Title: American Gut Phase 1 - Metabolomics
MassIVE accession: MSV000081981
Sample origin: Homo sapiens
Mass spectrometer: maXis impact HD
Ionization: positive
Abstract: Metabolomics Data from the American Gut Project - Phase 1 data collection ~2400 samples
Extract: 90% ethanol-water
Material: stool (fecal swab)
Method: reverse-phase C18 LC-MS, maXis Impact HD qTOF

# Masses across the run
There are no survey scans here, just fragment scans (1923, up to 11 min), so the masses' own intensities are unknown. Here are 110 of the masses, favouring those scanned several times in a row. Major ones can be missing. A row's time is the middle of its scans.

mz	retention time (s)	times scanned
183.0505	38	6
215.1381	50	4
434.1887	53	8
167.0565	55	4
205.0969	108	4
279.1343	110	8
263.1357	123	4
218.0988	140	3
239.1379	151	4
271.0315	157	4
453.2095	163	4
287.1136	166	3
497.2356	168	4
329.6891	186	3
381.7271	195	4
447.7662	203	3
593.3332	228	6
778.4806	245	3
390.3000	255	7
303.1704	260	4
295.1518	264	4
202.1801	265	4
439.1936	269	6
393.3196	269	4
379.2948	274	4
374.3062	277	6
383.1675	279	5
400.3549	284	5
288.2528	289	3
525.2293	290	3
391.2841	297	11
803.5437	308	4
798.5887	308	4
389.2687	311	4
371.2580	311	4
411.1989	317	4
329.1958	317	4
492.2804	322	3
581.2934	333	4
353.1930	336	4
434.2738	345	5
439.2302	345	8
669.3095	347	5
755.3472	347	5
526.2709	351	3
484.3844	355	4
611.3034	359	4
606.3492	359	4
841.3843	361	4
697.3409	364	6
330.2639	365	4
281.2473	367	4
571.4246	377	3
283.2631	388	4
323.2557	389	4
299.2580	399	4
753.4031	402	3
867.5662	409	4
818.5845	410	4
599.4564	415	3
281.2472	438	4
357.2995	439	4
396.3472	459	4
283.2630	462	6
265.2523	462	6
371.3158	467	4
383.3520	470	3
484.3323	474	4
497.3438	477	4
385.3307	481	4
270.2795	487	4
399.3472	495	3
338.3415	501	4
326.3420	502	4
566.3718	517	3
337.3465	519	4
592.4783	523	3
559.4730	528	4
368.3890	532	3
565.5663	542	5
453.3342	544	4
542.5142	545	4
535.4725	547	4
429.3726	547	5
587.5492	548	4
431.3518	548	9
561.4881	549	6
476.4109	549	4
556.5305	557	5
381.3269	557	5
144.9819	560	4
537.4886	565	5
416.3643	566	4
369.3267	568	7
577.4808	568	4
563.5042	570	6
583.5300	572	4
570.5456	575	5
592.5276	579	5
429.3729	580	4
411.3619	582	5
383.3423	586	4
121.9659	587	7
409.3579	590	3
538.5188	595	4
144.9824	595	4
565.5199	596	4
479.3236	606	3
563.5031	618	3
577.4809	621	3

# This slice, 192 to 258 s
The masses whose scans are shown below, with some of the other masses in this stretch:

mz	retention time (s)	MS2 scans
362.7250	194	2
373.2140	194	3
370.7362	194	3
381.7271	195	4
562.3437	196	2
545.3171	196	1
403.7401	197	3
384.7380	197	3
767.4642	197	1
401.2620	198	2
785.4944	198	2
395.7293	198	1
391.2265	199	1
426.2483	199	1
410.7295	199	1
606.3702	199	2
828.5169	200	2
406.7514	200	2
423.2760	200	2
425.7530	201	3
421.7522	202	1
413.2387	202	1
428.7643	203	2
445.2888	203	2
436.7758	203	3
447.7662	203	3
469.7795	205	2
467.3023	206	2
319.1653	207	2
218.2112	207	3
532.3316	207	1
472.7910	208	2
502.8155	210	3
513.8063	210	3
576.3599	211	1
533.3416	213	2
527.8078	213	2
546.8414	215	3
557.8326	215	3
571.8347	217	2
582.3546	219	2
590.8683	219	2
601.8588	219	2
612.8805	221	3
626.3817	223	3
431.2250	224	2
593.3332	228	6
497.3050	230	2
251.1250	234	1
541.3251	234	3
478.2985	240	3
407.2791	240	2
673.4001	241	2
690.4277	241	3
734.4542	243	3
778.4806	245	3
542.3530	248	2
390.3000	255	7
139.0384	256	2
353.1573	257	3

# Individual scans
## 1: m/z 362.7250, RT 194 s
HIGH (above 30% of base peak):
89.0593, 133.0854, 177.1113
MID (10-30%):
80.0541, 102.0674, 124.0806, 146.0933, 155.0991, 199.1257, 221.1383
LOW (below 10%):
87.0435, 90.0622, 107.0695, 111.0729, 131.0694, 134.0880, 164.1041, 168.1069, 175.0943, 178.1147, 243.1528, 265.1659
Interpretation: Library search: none. No confident formula. Low-mass fragments fit 133.0854 C6H13O3+, 89.0593 C4H9O2+, 87.0435 C4H7O2+. Possible markers: 133.0854 (polyethylene glycol unit), 89.0593 (polyethylene glycol unit).

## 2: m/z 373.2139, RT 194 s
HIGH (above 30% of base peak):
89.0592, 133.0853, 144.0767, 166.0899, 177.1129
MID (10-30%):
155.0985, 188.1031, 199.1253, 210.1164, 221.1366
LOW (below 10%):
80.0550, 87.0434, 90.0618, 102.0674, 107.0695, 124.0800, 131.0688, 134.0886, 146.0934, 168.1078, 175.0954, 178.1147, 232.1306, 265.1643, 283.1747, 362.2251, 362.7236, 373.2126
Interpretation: Reads as magnesium adduct ion (MgC11H33N4O8+).

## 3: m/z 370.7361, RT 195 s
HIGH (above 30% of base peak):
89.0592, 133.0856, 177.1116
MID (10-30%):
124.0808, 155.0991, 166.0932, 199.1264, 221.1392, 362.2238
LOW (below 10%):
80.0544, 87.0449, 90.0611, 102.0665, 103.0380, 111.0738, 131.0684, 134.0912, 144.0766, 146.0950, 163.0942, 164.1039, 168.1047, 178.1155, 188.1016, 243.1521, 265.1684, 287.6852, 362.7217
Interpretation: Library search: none. No confident formula. Low-mass fragments fit 144.0766 C5H10N3O2+, 133.0856 C6H13O3+, 89.0592 C4H9O2+. Possible markers: 133.0856 (polyethylene glycol unit), 89.0592 (polyethylene glycol unit).

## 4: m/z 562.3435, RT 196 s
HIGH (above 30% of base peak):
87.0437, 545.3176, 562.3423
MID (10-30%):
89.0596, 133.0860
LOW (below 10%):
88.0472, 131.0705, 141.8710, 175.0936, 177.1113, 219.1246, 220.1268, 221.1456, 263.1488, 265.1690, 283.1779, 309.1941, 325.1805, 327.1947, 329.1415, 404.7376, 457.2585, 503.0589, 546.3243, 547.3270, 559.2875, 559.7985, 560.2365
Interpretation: Assigned ions: 133.0860 C6H13O3+, 87.0437 C4H7O2+. Likely formula C24H48O13 ([M+NH4]+, ion C24H52NO13+).
Ranked candidates for C24H48O13 [M+NH4]+: 21% CC(=O)OCCOCCOCCOCCOCCOCCOCCOCCOCCOCCOCCO (in silico); 79% something else

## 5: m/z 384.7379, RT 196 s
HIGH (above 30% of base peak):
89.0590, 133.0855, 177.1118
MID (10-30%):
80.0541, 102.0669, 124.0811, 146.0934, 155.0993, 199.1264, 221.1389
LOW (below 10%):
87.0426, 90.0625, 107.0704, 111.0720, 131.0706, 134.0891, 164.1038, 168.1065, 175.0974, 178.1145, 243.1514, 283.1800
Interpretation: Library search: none. No confident formula. Low-mass fragments fit 133.0855 C6H13O3+, 89.0590 C4H9O2+. Possible markers: 133.0855 (polyethylene glycol unit), 89.0590 (polyethylene glycol unit).

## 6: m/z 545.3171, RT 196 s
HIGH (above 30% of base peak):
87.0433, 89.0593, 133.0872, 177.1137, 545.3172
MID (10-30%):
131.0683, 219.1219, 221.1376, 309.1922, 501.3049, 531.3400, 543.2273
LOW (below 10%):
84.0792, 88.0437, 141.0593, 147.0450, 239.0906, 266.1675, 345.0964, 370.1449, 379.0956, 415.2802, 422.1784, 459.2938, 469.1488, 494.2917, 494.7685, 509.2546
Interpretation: Appears at about the same time as scan 4, and together they fit one molecule, C24H48O13, as [M+NH4]+ there and [M+H]+ here. That would make the ion C24H49O13+.

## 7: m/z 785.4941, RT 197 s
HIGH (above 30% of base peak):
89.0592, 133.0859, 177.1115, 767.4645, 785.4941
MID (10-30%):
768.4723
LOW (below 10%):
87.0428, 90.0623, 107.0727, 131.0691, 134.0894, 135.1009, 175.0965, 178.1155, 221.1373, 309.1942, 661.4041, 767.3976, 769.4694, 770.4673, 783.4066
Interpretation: Likely HO-PEG17-OH, OCCOCCOCCOCCOCCOCCOCCOCCOCCOCCOCCOCCOCCOCCOCCOCCOCCO (C34H70O18, [M+NH4]+). What was isolated is the M+1 isotope of that ion.

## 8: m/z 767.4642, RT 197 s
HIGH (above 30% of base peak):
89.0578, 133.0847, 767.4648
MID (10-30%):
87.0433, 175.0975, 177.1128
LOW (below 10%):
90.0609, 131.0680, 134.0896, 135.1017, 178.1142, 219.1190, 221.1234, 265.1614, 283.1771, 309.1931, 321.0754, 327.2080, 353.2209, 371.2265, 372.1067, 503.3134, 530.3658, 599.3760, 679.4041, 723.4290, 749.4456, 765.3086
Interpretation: Ion formula probably C34H71O18+. A better scan would help confirm this.

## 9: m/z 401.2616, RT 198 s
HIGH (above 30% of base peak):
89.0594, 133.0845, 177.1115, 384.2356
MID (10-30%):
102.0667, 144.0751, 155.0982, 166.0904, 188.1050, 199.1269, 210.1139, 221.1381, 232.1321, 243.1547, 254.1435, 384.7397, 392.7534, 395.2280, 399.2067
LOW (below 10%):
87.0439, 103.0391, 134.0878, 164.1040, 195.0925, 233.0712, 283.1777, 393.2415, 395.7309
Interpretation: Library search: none. No confident formula. Losses from the precursor: NH3 to 384.2356. Low-mass fragments fit 103.0391 C4H7O3+, 89.0594 C4H9O2+, 87.0439 C4H7O2+. Possible markers: 89.0594 (polyethylene glycol unit).

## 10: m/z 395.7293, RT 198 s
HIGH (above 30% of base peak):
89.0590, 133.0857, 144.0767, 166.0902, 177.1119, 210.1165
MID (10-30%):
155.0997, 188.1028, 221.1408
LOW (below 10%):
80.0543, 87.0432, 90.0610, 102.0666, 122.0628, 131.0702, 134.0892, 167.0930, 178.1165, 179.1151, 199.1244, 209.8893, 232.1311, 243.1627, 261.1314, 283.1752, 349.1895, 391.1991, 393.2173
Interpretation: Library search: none. No confident formula. Low-mass fragments fit 144.0767 C5H10N3O2+, 133.0857 C6H13O3+, 131.0702 C6H11O3+, 89.0590 C4H9O2+. Possible markers: 133.0857 (polyethylene glycol unit), 89.0590 (polyethylene glycol unit).

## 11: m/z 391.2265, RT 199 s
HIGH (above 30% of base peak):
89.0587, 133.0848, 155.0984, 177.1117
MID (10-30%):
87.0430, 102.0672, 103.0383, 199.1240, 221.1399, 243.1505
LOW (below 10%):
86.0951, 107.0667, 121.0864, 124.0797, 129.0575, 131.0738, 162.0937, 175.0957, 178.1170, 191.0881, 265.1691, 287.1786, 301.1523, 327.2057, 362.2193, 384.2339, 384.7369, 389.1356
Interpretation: Reads as magnesium adduct ion (MgC14H36N2O7Na+).

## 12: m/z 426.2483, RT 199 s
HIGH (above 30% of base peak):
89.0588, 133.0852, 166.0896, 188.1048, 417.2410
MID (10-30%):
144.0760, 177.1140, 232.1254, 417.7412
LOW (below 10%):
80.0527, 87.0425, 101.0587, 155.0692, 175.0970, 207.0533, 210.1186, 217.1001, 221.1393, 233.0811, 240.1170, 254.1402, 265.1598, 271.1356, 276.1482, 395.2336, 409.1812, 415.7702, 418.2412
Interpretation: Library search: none. No confident formula. Low-mass fragments fit 144.0760 C5H10N3O2+, 133.0852 C6H13O3+. Possible markers: 133.0852 (polyethylene glycol unit).

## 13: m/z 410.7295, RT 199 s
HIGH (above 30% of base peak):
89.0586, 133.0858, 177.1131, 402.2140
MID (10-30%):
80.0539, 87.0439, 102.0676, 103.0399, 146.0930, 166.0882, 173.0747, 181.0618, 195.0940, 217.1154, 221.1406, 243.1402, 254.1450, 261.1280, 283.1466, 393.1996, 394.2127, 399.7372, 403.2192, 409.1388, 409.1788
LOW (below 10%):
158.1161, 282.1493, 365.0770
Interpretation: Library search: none. No confident formula. Low-mass fragments fit 133.0858 C6H13O3+, 87.0439 C4H7O2+. Possible markers: 133.0858 (polyethylene glycol unit).

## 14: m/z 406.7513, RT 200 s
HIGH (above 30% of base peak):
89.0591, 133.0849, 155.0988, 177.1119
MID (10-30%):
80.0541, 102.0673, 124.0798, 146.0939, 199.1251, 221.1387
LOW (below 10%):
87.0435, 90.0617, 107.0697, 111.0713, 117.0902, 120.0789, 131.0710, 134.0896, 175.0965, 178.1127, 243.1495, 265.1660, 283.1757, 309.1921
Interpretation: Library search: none. No confident formula. Low-mass fragments fit 89.0591 C4H9O2+, 87.0435 C4H7O2+. Possible markers: 89.0591 (polyethylene glycol unit).

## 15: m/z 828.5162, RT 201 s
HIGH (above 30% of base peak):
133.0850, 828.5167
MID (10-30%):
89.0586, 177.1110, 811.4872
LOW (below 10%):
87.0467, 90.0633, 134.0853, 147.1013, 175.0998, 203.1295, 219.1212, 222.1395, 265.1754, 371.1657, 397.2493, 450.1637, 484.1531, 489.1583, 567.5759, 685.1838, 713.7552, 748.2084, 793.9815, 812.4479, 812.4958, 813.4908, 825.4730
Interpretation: Tentatively OCCOCCOCCOCCOCCOCCOCCOCCOCCOCCOCCOCCOCCOCCOCCOCCOCCOCCO (C36H74O19, [M+NH4]+). A better scan would help confirm this.
Ranked candidates for C36H74O19 [M+NH4]+: 65% OCCOCCOCCOCCOCCOCCOCCOCCOCCOCCOCCOCCOCCOCCOCCOCCOCCOCCO; 35% something else

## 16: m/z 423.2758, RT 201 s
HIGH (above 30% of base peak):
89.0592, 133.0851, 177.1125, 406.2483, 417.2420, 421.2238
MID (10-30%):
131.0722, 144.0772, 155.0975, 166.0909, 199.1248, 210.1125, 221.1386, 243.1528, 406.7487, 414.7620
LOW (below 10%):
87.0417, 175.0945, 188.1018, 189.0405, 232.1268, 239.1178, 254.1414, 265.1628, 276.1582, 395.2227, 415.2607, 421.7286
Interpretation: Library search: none. No confident formula. Losses from the precursor: NH3 to 406.2483. Low-mass fragments fit 89.0592 C4H9O2+. Possible markers: 89.0592 (polyethylene glycol unit).

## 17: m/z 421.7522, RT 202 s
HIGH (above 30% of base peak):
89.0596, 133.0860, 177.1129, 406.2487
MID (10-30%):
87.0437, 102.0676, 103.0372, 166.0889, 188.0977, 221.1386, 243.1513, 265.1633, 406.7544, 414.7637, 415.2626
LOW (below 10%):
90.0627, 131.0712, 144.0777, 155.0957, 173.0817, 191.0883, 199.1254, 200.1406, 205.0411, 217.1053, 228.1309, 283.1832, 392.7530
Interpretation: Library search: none. No confident formula. Low-mass fragments fit 173.0817 C9H9N4+, 133.0860 C6H13O3+, 89.0596 C4H9O2+, 87.0437 C4H7O2+. Possible markers: 133.0860 (polyethylene glycol unit), 89.0596 (polyethylene glycol unit).

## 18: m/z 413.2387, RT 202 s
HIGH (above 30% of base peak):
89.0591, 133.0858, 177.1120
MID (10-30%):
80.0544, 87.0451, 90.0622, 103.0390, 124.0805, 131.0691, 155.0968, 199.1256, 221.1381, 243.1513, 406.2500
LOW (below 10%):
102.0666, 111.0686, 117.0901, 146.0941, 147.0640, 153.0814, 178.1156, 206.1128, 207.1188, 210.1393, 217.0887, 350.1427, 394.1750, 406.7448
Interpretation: Reads as magnesium adduct ion (MgC15H39N3O6S+).

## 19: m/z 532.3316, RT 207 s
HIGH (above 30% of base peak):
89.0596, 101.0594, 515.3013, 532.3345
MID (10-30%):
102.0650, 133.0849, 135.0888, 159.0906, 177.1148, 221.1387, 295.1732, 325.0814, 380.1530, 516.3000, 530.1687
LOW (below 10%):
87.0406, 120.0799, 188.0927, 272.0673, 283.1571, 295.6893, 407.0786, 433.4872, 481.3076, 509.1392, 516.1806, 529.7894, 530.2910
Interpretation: Ion formula C23H50NO12+; adduct and structure open. A better scan would help confirm this.

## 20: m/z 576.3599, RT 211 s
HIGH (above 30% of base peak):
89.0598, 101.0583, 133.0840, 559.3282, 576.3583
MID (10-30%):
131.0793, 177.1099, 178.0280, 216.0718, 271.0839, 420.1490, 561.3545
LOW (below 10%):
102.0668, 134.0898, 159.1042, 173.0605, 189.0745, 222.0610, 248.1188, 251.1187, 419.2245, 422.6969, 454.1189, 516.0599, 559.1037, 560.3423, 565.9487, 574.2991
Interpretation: Ion formula C25H54NO13+; adduct and structure open. A better scan would help confirm this.

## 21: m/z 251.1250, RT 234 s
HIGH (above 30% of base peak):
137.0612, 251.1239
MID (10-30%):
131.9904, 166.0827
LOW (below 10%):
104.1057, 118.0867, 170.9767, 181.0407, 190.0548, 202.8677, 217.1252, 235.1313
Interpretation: Ion formula probably C12H20NaO4+. Another ion of the same compound would help confirm this.

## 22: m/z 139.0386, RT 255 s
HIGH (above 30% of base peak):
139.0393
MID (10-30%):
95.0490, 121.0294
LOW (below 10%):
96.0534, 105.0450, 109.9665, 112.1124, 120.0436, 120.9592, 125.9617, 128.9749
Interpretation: Ion formula probably C7H7O3+. The call may need more than this one scan.

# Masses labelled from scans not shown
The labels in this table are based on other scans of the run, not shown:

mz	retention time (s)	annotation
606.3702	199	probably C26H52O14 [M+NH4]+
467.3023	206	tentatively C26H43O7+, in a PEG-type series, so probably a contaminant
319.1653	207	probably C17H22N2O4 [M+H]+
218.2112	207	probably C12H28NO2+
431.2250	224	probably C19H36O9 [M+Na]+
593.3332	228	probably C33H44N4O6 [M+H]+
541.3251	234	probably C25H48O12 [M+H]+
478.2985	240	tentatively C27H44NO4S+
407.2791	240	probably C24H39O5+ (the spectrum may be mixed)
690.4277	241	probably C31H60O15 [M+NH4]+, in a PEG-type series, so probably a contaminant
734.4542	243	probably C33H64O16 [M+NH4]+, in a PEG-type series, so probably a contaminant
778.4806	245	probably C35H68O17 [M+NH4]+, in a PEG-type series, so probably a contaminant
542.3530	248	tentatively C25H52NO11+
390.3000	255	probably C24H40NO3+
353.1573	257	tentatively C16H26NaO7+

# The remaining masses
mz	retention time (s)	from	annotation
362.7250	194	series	likely a PEG-type polymer or detergent, one of a series with steps of C2H4O
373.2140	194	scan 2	probably a magnesium adduct ion
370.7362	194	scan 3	unlabelled
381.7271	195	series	likely a PEG-type polymer or detergent, one of a series with steps of C2H4O
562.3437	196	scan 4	probably C24H48O13 [M+NH4]+
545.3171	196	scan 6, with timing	probably [M+H]+ of the molecule that gives 562.3437 (C24H48O13)
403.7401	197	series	likely a PEG-type polymer or detergent, one of a series with steps of C2H4O
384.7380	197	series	likely a PEG-type polymer or detergent, one of a series with steps of C2H4O
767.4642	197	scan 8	tentatively C34H71O18+
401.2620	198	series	likely a PEG-type polymer or detergent, one of a series with steps of C2H4O
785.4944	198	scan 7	perhaps an isotope peak of C34H74NO18+
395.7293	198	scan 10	unlabelled
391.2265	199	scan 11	probably a magnesium adduct ion
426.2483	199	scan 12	unlabelled
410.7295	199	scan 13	unlabelled
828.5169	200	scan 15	tentatively OCCOCCOCCOCCOCCOCCOCCOCCOCCOCCOCCOCCOCCOCCOCCOCCOCCOCCO, C36H74O19 [M+NH4]+, usually a lab contaminant
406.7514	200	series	likely a PEG-type polymer or detergent, one of a series with steps of C2H4O
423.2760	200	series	likely a PEG-type polymer or detergent, one of a series with steps of C2H4O
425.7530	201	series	likely a PEG-type polymer or detergent, one of a series with steps of C2H4O
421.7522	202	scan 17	unlabelled
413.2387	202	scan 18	probably a magnesium adduct ion
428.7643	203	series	likely a PEG-type polymer or detergent, one of a series with steps of C2H4O
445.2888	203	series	likely a PEG-type polymer or detergent, one of a series with steps of C2H4O
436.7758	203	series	likely a PEG-type polymer or detergent, one of a series with steps of C2H4O
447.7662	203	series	likely a PEG-type polymer or detergent, one of a series with steps of C2H4O
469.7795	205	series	likely a PEG-type polymer or detergent, one of a series with steps of C2H4O
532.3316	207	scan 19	probably C23H50NO12+
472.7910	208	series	likely a PEG-type polymer or detergent, one of a series with steps of C2H4O
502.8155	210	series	likely a PEG-type polymer or detergent, one of a series with steps of C2H4O
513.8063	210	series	likely a PEG-type polymer or detergent, one of a series with steps of C2H4O
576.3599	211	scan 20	probably C25H54NO13+
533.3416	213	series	likely a PEG-type polymer or detergent, one of a series with steps of C2H4O
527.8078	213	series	likely a PEG-type polymer or detergent, one of a series with steps of C2H4O
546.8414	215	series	likely a PEG-type polymer or detergent, one of a series with steps of C2H4O
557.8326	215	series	likely a PEG-type polymer or detergent, one of a series with steps of C2H4O
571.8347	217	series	likely a PEG-type polymer or detergent, one of a series with steps of C2H4O
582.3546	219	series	likely a PEG-type polymer or detergent, one of a series with steps of C2H4O
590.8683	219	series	likely a PEG-type polymer or detergent, one of a series with steps of C2H4O
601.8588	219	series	likely a PEG-type polymer or detergent, one of a series with steps of C2H4O
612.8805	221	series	likely a PEG-type polymer or detergent, one of a series with steps of C2H4O
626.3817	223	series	likely a PEG-type polymer or detergent, one of a series with steps of C2H4O
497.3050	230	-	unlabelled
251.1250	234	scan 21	tentatively C12H20NaO4+
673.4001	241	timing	probably [M+H]+ of the molecule that gives 690.4277 (C31H60O15), in a PEG-type series, so probably a contaminant
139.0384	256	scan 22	tentatively C7H7O3+

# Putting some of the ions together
- At 196 s, 2 masses probably come from one molecule, C24H48O13: 562.3437 [M+NH4]+ and 545.3171 [M+H]+.
- At 241 s, 2 masses probably come from one molecule, C31H60O15, in a PEG-type series, so probably a contaminant: 690.4277 [M+NH4]+ and 673.4001 [M+H]+.